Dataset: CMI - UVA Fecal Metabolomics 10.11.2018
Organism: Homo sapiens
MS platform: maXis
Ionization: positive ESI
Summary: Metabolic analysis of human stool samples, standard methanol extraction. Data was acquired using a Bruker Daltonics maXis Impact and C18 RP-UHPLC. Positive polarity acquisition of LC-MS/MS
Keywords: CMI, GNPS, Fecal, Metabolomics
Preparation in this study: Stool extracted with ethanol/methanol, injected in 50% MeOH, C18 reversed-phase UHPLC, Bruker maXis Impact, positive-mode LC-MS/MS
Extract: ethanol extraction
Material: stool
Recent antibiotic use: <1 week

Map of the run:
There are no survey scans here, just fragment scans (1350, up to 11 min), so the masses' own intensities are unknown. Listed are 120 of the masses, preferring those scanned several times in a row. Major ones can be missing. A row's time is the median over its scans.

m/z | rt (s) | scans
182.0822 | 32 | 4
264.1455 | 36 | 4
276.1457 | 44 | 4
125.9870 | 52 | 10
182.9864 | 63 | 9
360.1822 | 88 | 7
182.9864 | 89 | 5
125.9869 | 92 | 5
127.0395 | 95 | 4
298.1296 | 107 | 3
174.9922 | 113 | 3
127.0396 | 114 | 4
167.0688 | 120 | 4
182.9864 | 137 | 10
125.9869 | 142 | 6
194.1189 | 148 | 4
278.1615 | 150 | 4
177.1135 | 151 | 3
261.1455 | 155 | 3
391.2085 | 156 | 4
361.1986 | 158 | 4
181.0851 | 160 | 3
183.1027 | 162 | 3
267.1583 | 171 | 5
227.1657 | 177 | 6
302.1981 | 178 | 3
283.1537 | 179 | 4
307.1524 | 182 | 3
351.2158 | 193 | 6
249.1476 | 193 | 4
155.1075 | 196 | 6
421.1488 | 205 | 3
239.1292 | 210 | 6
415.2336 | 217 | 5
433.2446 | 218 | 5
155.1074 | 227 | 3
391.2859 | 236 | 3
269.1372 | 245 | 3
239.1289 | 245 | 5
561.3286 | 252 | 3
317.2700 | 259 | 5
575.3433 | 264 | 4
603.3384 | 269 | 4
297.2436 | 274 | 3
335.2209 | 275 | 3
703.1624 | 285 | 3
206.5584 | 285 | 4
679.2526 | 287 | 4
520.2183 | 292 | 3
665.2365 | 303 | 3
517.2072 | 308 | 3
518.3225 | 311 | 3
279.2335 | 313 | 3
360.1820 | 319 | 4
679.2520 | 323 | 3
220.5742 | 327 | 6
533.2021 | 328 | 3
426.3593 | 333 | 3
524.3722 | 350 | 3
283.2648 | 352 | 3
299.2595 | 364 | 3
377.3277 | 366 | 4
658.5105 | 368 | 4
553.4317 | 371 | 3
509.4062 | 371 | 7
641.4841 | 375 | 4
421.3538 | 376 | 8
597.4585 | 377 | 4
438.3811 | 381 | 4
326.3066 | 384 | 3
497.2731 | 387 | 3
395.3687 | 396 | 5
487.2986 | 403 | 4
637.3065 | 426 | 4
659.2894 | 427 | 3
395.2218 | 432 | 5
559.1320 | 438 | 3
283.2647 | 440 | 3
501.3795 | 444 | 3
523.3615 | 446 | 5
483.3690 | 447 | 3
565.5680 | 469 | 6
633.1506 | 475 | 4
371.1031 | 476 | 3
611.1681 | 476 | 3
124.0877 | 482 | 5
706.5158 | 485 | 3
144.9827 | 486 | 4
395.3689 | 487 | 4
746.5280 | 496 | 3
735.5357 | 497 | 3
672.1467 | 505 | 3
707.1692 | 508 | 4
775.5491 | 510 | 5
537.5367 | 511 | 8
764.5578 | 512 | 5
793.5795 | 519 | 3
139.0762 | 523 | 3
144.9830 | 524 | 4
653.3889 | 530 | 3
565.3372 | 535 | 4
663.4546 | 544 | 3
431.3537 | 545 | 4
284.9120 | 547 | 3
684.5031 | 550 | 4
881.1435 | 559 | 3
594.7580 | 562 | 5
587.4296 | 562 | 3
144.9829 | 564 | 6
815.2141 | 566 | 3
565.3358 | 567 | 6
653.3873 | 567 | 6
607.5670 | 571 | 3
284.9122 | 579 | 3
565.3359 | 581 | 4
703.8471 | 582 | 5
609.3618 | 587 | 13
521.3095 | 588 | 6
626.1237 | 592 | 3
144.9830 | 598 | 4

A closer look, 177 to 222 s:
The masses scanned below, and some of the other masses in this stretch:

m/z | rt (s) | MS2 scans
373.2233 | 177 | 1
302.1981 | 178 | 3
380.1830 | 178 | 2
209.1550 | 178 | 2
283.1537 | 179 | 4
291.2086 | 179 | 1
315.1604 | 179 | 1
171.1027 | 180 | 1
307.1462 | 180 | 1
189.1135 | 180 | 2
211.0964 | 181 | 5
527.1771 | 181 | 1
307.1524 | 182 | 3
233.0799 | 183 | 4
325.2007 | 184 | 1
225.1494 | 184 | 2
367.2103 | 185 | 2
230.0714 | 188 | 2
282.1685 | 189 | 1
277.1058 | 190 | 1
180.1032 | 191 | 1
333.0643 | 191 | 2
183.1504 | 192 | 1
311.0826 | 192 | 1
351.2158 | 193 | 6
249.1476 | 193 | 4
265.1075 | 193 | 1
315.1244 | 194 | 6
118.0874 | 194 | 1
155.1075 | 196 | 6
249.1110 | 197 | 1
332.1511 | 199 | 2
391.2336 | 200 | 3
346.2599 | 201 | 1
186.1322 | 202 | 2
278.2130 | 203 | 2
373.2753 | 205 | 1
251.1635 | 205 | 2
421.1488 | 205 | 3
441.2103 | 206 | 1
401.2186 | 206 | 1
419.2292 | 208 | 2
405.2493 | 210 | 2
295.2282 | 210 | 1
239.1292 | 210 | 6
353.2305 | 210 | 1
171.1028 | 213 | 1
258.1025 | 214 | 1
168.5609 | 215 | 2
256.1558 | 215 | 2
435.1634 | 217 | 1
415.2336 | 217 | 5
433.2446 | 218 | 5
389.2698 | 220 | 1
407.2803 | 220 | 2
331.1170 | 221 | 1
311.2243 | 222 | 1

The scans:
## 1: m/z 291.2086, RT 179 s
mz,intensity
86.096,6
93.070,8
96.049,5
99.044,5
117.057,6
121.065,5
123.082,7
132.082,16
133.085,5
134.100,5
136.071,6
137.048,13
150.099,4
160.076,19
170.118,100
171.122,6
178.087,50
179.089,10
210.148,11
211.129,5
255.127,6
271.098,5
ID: Tentative composition C17H27N2O2+. Estimated probability 0.81.
Assigned peaks:
- 210.148 C12H20NO2+ (C5H7N lost)
- 178.087 C10H12NO2+ (C7H15N lost)
- 170.118 C9H16NO2+ (C8H11N lost)
- 160.076 C10H10NO+ (C7H17NO lost)
- 132.082 C9H10N+ (C8H17NO2 lost)
- 123.082 C8H11O+ (C9H16N2O lost)
- 121.065 C8H9O+ (C9H18N2O lost)
- 99.044 C5H7O2+ (C12H20N2 lost)
- 93.070 C7H9+ (C10H18N2O2 lost)
- 86.096 C5H12N+

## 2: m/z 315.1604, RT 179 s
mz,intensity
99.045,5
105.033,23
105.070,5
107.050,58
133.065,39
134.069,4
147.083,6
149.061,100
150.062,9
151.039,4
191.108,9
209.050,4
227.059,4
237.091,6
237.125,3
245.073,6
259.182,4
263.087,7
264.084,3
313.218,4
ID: Likely Platyphyllonol, O=C(CCc1ccc(O)cc1)CC(O)CCc1ccc(O)cc1 or a close isomer (C19H22O4, [M+H]+). Estimated probability 0.80. Likely class: Diarylheptanoids.
Candidates for C19H22O4 [M+H]+, with the chance of each:
- Platyphyllonol, O=C(CCc1ccc(O)cc1)CC(O)CCc1ccc(O)cc1 0.35
- not listed 0.65
Assigned peaks:
- 237.091 C16H13O2+
- 191.108 C12H15O2+ (C7H8O2 lost)
- 149.061 C9H9O2+ (C10H14O2 lost)
- 133.065 C9H9O+ (C10H14O3 lost)
- 107.050 C7H7O+
- 105.070 C8H9+
- 105.033 C7H5O+
- 99.045 C5H7O2+

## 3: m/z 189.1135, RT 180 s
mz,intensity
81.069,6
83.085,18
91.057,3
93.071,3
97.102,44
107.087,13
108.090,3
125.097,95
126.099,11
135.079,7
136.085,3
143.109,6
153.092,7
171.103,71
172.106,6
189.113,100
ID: Level 2: Azelaic acid | C9H16O4 | [M+H]+ | O=C(O)CCCCCCCC(=O)O Lipid shorthand: FA 9:1;O2. (Fatty Acyls).
Assigned peaks:
- 189.113 C9H17O4+ precursor
- 171.103 C9H15O3+ (H2O lost)
- 153.092 C9H13O2+ (2 H2O lost)
- 125.097 C8H13O+ (CH2O2 + H2O lost)
- 107.087 C8H11+
- 97.102 C7H13+ (C2H4O4 lost)
- 83.085 C6H11+ (C3H6O4 lost)

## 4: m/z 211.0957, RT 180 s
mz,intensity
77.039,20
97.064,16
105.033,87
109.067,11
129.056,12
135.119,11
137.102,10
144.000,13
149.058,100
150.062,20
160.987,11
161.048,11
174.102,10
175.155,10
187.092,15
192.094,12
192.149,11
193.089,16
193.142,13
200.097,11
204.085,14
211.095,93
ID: By mass alone: 77.039 C6H5+. No confident formula. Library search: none.

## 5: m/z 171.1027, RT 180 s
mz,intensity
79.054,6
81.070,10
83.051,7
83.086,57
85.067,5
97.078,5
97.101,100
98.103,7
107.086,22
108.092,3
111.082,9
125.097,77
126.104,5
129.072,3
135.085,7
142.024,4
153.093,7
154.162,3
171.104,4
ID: Elutes with scan 3, and the two masses fit one molecule, C9H16O4, as [M+H]+ there and [M+H-H2O]+ here. The ion is then C9H15O3+.
Assigned peaks:
- 171.104 C9H15O3+ precursor
- 153.093 C9H13O2+ (H2O lost)
- 125.097 C8H13O+ (CH2O2 lost)
- 111.082 C7H11O+ (C2H4O2 lost)
- 107.086 C8H11+ (CH2O2 + H2O lost)
- 97.101 C7H13+ (C2H2O3 lost)
- 83.086 C6H11+ (C3H4O3 lost)
- 83.051 C5H7O+ (C4H8O2 lost)
- 81.070 C6H9+ (C3H6O3 lost)
- 79.054 C6H7+ (C3H8O3 lost)

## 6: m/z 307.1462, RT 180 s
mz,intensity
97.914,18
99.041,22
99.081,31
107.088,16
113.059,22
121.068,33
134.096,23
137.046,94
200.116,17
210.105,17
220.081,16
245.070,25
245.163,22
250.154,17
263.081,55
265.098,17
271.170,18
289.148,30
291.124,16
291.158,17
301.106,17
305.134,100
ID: Losses from the precursor: HCl to 271.170, C3H6 to 265.098. No confident formula. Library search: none.

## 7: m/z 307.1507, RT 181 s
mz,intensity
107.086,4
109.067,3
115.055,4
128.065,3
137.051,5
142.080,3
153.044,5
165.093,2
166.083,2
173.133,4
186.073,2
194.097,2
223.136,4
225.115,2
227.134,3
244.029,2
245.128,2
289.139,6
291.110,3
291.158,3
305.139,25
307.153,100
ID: Tentative composition C15H24NaO5+. A better scan would help confirm this.

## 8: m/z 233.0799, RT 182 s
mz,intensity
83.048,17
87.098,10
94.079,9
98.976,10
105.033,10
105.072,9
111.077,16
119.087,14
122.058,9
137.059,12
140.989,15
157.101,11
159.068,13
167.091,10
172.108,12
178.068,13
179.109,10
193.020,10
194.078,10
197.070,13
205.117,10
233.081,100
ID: Tentative composition C11H14NaO4+. A better scan would help confirm this.

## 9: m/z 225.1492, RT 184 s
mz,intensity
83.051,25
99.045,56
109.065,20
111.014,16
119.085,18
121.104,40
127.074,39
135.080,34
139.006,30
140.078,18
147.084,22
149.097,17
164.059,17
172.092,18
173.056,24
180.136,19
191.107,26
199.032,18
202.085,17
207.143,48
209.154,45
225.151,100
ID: Tentative composition C13H21O3+. Some main peaks are unassigned, so the spectrum may be mixed.

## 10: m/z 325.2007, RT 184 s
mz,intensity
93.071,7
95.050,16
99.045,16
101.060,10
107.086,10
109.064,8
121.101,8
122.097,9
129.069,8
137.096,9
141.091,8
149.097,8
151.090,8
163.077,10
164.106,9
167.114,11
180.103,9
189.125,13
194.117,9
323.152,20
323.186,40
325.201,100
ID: By mass alone: 122.097 C8H12N+, 107.086 C8H11+, 93.071 C7H9+. No confident formula. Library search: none.

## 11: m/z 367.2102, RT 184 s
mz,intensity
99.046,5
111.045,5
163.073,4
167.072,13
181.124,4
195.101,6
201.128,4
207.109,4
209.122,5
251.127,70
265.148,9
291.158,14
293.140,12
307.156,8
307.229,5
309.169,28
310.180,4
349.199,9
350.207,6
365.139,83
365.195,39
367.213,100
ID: Tentative composition C18H32NaO6+. A better scan would help confirm this.

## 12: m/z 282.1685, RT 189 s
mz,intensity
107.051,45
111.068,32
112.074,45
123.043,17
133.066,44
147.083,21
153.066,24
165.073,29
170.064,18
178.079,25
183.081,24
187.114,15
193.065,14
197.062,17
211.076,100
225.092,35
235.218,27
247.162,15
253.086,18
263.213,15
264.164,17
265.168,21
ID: No confident formula. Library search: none.

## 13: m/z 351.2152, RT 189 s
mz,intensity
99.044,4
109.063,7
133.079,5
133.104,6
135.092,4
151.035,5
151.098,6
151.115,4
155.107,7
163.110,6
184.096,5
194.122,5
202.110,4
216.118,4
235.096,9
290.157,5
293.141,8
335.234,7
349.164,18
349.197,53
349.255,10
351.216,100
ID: Tentative composition C18H32NaO5+. A better scan would help confirm this.

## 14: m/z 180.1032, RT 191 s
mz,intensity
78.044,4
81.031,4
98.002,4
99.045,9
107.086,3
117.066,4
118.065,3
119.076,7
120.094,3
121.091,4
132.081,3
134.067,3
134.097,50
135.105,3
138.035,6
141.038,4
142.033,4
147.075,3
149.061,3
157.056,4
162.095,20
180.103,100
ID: Likely formula C10H13NO2 ([M+H]+, ion C10H14NO2+). Estimated probability 0.97.
Candidates for C10H13NO2 [M+H]+, with the chance of each:
- fusaric acid, CCCCc1ccc(C(=O)O)nc1 0.26
- 2-ethyl-7-hydroxy-6,7-dihydro-5H-indolizin-3-one, CCC1=CC2=CC(O)CCN2C1=O 0.04
- not listed 0.70
Assigned peaks:
- 180.103 C10H14NO2+ precursor
- 149.061 C9H9O2+ (CH5N lost)
- 134.097 C9H12N+ (CH2O2 lost)
- 132.081 C9H10N+ (CH4O2 lost)
- 118.065 C8H8N+ (C2H6O2 lost)
- 107.086 C8H11+ (C2H3NO2 lost)
- 99.045 C5H7O2+ (C5H7N lost)

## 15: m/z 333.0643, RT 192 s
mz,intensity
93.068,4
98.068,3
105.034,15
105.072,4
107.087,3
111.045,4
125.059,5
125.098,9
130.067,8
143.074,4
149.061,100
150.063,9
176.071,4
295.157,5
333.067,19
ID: Tentatively Sulfadimethoxine, COc1cc(NS(=O)(=O)c2ccc(N)cc2)nc(OC)n1 (C12H14N4O4S, [M+Na]+). Estimated probability 0.55. Likely class: Benzene and substituted derivatives. Another ion of the same compound would help confirm this.
Assigned peaks:
- 333.067 C12H14N4NaO4S+ precursor
- 176.071 C10H10NO2+ (C2H4N3NaO2S lost)
- 149.061 C9H9O2+ (C3H5N4NaO2S lost)
- 130.067 C9H8N+
- 125.098 C8H13O+
- 105.034 C7H5O+

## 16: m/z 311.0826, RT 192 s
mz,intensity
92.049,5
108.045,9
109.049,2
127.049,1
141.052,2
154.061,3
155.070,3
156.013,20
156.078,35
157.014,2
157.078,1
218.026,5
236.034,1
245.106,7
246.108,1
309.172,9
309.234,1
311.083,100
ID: Elutes with scan 15, and the two masses fit one molecule, C12H14N4O4S, as [M+Na]+ there and [M+H]+ here. Likely Sulfadimethoxine, COc1cc(NS(=O)(=O)c2ccc(N)cc2)nc(OC)n1 (C12H14N4O4S, [M+H]+). Estimated probability 0.77. Likely class: Benzene and substituted derivatives.
Candidates for C12H14N4O4S [M+H]+, with the chance of each:
- Sulfadimethoxine, COc1cc(NS(=O)(=O)c2ccc(N)cc2)nc(OC)n1 0.77
- sulphamoprine, COc1cc(OC)nc(NS(=O)(=O)c2ccc(N)cc2)n1 0.09
- Sulfadoxine, COc1ncnc(NS(=O)(=O)c2ccc(N)cc2)c1OC 0.05
- not listed 0.09
Assigned peaks:
- 311.083 C12H15N4O4S+ precursor
- 245.106 C12H13N4O2+ (H2O2S lost)
- 156.078 C6H10N3O2+ (*Nc1cc(OC)nc(OC)n1)
- 156.013 C6H6NO2S+ (*S(=O)(=O)c1ccc(N)cc1)
- 154.061 C6H8N3O2+ (*Nc1cc(OC)nc(OC)n1)
- 108.045 C6H6NO+
- 92.049 C6H6N+ (*c1ccc(N)cc1)

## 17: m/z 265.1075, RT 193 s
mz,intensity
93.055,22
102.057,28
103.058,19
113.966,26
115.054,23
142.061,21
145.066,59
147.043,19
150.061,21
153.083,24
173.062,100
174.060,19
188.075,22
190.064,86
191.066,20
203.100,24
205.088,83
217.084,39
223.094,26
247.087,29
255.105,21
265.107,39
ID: Tentative composition C14H17O5+.

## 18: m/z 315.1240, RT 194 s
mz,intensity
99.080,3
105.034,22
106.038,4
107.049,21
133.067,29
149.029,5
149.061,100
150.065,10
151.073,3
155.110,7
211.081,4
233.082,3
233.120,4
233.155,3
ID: Likely Diethylene glycol dibenzoate, O=C(OCCOCCOC(=O)c1ccccc1)c1ccccc1 (C18H18O5, [M+H]+). Estimated probability 0.86. Likely class: Benzene and substituted derivatives.
Candidates for C18H18O5 [M+H]+, with the chance of each:
- Diethylene glycol dibenzoate, O=C(OCCOCCOC(=O)c1ccccc1)c1ccccc1 0.86
- not listed 0.14
Assigned peaks:
- 149.061 C9H9O2+ (*CCOC(=O)c1ccccc1)
- 133.067 C9H9O+ (C9H10O4 lost)
- 107.049 C7H7O+ (*C(=O)c1ccccc1)
- 105.034 C7H5O+ benzoyl

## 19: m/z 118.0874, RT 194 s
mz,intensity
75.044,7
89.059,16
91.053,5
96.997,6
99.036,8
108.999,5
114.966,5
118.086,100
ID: Composition C5H12NO2+; not identified further.

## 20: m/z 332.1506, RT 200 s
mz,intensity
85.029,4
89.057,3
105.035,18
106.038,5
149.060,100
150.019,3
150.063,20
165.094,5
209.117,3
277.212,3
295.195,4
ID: Best structure, with high confidence: Diethylene glycol dibenzoate, O=C(OCCOCCOC(=O)c1ccccc1)c1ccccc1 (C18H18O5, [M+NH4]+). Estimated probability 0.91. Likely class: Benzene and substituted derivatives.
Candidates for C18H18O5 [M+NH4]+, with the chance of each:
- Diethylene glycol dibenzoate, O=C(OCCOCCOC(=O)c1ccccc1)c1ccccc1 0.91
- not listed 0.09
Assigned peaks:
- 149.060 C9H9O2+ (*CCOC(=O)c1ccccc1)
- 105.035 C7H5O+ benzoyl

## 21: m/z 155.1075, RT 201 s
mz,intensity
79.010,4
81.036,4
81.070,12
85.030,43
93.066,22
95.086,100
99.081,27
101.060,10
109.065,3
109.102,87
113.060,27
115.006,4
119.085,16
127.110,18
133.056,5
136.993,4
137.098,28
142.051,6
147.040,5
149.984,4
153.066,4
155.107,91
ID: Composition C9H15O2+; not identified further. Estimated probability 1.00.
Assigned peaks:
- 155.107 C9H15O2+ precursor
- 137.098 C9H13O+ (H2O lost)
- 119.085 C9H11+ (2 H2O lost)
- 113.060 C6H9O2+ (C3H6 lost)
- 109.102 C8H13+ (CH2O2 lost)
- 101.060 C5H9O2+ (C4H6 lost)
- 99.081 C6H11O+ (C3H4O lost)
- 95.086 C7H11+ (C2H4O2 lost)
- 85.030 C4H5O2+ (C5H10 lost)
- 81.070 C6H9+ (C3H6O2 lost)

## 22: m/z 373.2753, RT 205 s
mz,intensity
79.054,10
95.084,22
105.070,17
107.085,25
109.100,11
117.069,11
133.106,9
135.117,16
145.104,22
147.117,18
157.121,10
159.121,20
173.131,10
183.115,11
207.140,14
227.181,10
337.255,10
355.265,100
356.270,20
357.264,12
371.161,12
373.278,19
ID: Composition C24H37O3+; not identified further. Estimated probability 0.99. Likely class: Steroids and steroid derivatives.
Assigned peaks:
- 373.278 C24H37O3+ precursor
- 355.265 C24H35O2+ (H2O lost)
- 337.255 C24H33O+ (2 H2O lost)
- 227.181 C17H23+ (C7H14O3 lost)
- 207.140 C13H19O2+ (C11H18O lost)
- 147.117 C11H15+
- 135.117 C10H15+
- 117.069 C9H9+
- 107.085 C8H11+
- 105.070 C8H9+
- 79.054 C6H7+

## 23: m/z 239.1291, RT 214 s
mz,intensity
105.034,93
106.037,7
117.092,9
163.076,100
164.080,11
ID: Likely formula C13H18O4 ([M+H]+, ion C13H19O4+). Estimated probability 0.97. Likely class: Benzene and substituted derivatives.
Assigned peaks:
- 163.076 C10H11O2+ (C3H8O2 lost)
- 117.092 C6H13O2+ (C7H6O2 lost)
- 105.034 C7H5O+ (C6H14O3 lost)

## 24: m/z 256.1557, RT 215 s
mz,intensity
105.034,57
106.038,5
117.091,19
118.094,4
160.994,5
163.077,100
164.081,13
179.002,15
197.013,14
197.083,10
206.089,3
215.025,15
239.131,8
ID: Likely formula C13H18O4 ([M+NH4]+, ion C13H22NO4+). Estimated probability 0.98. Likely class: Benzene and substituted derivatives.
Candidates for C13H18O4 [M+NH4]+, with the chance of each:
- 1-(2-hydroxypropoxy)propan-2-yl benzoate, CC(O)COCC(C)OC(=O)c1ccccc1 0.28
- 1-(1-hydroxypropan-2-yloxy)propan-2-yl benzoate, CC(CO)OCC(C)OC(=O)c1ccccc1 0.09
- 2-(2-hydroxypropoxy)propyl benzoate, CC(O)COC(C)COC(=O)c1ccccc1 0.07
- 2-(1-hydroxypropan-2-yloxy)propyl benzoate, CC(CO)OC(C)COC(=O)c1ccccc1 0.03
- not listed 0.53
Assigned peaks:
- 239.131 C13H19O4+ (NH3 lost)
- 197.083 C10H13O4+ (C3H9N lost)
- 163.077 C10H11O2+
- 117.091 C6H13O2+ (C7H9NO2 lost)
- 105.034 C7H5O+

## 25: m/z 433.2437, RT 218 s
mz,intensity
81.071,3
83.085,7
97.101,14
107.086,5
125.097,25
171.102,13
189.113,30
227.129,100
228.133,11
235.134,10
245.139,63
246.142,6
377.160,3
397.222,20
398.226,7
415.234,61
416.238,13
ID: Tentative composition C21H37O9+.
Assigned peaks:
- 415.234 C21H35O8+ (H2O lost)
- 397.222 C21H33O7+ (2 H2O lost)
- 245.139 C12H21O5+ (C9H16O4 lost)
- 235.134 C14H19O3+
- 227.129 C12H19O4+
- 189.113 C9H17O4+
- 171.102 C9H15O3+
- 125.097 C8H13O+
- 107.086 C8H11+
- 97.101 C7H13+
- 83.085 C6H11+

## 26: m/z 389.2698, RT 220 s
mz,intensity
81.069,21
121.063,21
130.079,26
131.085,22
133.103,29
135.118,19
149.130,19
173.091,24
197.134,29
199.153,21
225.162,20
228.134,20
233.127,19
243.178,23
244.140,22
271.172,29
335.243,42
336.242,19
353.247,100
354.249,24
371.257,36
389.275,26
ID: Composition C24H37O4+; not identified further. Estimated probability 0.97. Likely class: Steroids and steroid derivatives.
Candidates, with the chance of each:
- CC(CCC(=O)O)C1CCC2C3C(O)C(O)C4CC(O)CCC4(C)C3CC(O)C12C as [M+H-2H2O]+ 0.07
- 3,12-Diketocholanic acid, CC(CCC(=O)O)C1CCC2C3CCC4CC(=O)CCC4(C)C3CC(=O)C12C as [M+H]+ 0.05
- 9(11),(5beta)-Cholenic acid-3alpha-ol-12-one, CC(CCC(=O)O)C1CCC2C3CCC4CC(O)CCC4(C)C3=CC(=O)C12C as [M+H]+ 0.05
- not listed 0.83
Assigned peaks:
- 371.257 C24H35O3+ (H2O lost)
- 353.247 C24H33O2+ (2 H2O lost)
- 271.172 C18H23O2+ (C6H14O2 lost)
- 243.178 C17H23O+ (C7H14O3 lost)
- 197.134 C15H17+ (C9H20O4 lost)
- 135.118 C10H15+
- 133.103 C10H13+
- 131.085 C10H11+
- 81.069 C6H9+

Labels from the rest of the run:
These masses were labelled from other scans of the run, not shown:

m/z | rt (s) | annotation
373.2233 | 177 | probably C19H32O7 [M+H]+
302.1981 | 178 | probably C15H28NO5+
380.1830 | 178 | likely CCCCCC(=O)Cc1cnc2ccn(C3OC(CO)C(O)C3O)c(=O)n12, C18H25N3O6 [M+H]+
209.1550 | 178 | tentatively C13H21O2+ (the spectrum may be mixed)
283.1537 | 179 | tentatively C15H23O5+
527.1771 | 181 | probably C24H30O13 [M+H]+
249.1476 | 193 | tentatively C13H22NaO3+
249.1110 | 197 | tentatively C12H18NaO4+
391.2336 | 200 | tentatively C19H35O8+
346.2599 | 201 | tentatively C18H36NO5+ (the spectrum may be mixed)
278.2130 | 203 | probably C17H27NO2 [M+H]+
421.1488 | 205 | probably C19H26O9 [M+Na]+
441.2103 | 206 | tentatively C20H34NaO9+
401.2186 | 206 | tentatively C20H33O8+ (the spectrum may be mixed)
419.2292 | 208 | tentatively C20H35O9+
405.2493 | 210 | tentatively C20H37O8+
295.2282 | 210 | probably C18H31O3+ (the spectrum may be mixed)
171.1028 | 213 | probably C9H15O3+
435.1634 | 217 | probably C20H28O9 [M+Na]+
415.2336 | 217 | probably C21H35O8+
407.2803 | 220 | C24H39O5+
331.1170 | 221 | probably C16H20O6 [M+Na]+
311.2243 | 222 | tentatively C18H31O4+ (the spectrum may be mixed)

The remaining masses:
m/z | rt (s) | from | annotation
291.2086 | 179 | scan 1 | tentatively C17H27N2O2+
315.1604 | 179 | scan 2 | likely Platyphyllonol or an isomer, C19H22O4 [M+H]+
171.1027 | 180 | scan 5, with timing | probably [M+H-H2O]+ of the molecule that gives 189.1135 (putatively Azelaic acid)
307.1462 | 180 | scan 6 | no label
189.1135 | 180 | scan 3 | putatively Azelaic acid, C9H16O4 [M+H]+
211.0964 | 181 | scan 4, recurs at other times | no label (perhaps background, or a peak's tail)
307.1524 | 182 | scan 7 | tentatively C15H24NaO5+
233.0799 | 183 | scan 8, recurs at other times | tentatively C11H14NaO4+ (perhaps background, or a peak's tail)
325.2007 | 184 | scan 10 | no label
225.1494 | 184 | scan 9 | tentatively C13H21O3+ (the spectrum may be mixed)
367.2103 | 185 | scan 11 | tentatively C18H32NaO6+
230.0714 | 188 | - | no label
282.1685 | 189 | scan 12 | no label
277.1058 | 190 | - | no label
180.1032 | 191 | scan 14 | probably C10H13NO2 [M+H]+
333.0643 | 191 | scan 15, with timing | probably [M+Na]+ of the molecule that gives 311.0826 (likely Sulfadimethoxine), often an added standard
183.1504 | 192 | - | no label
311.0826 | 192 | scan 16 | likely Sulfadimethoxine, C12H14N4O4S [M+H]+, often an added standard
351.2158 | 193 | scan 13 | tentatively C18H32NaO5+
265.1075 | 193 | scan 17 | tentatively C14H17O5+
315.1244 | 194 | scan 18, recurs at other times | likely Diethylene glycol dibenzoate, C18H18O5 [M+H]+, usually a lab contaminant (perhaps background, or a peak's tail)
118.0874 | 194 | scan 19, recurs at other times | probably C5H12NO2+ (perhaps background, or a peak's tail)
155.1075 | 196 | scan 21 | C9H15O2+
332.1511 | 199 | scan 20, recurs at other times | Diethylene glycol dibenzoate, C18H18O5 [M+NH4]+, usually a lab contaminant (perhaps background, or a peak's tail)
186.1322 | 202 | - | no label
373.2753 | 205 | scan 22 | C24H37O3+
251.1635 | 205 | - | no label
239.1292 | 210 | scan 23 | probably C13H18O4 [M+H]+
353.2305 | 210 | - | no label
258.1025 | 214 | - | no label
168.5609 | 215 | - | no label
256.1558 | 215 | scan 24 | probably C13H18O4 [M+NH4]+
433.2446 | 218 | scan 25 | tentatively C21H37O9+
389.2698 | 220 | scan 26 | C24H37O4+

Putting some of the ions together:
- At 180 s, 2 masses probably come from one molecule, putatively Azelaic acid (C9H16O4): 189.1135 [M+H]+ and 171.1027 [M+H-H2O]+.
- At 192 s, 2 masses probably come from one molecule, likely Sulfadimethoxine (C12H14N4O4S), often an added standard: 311.0826 [M+H]+ and 333.0643 [M+Na]+.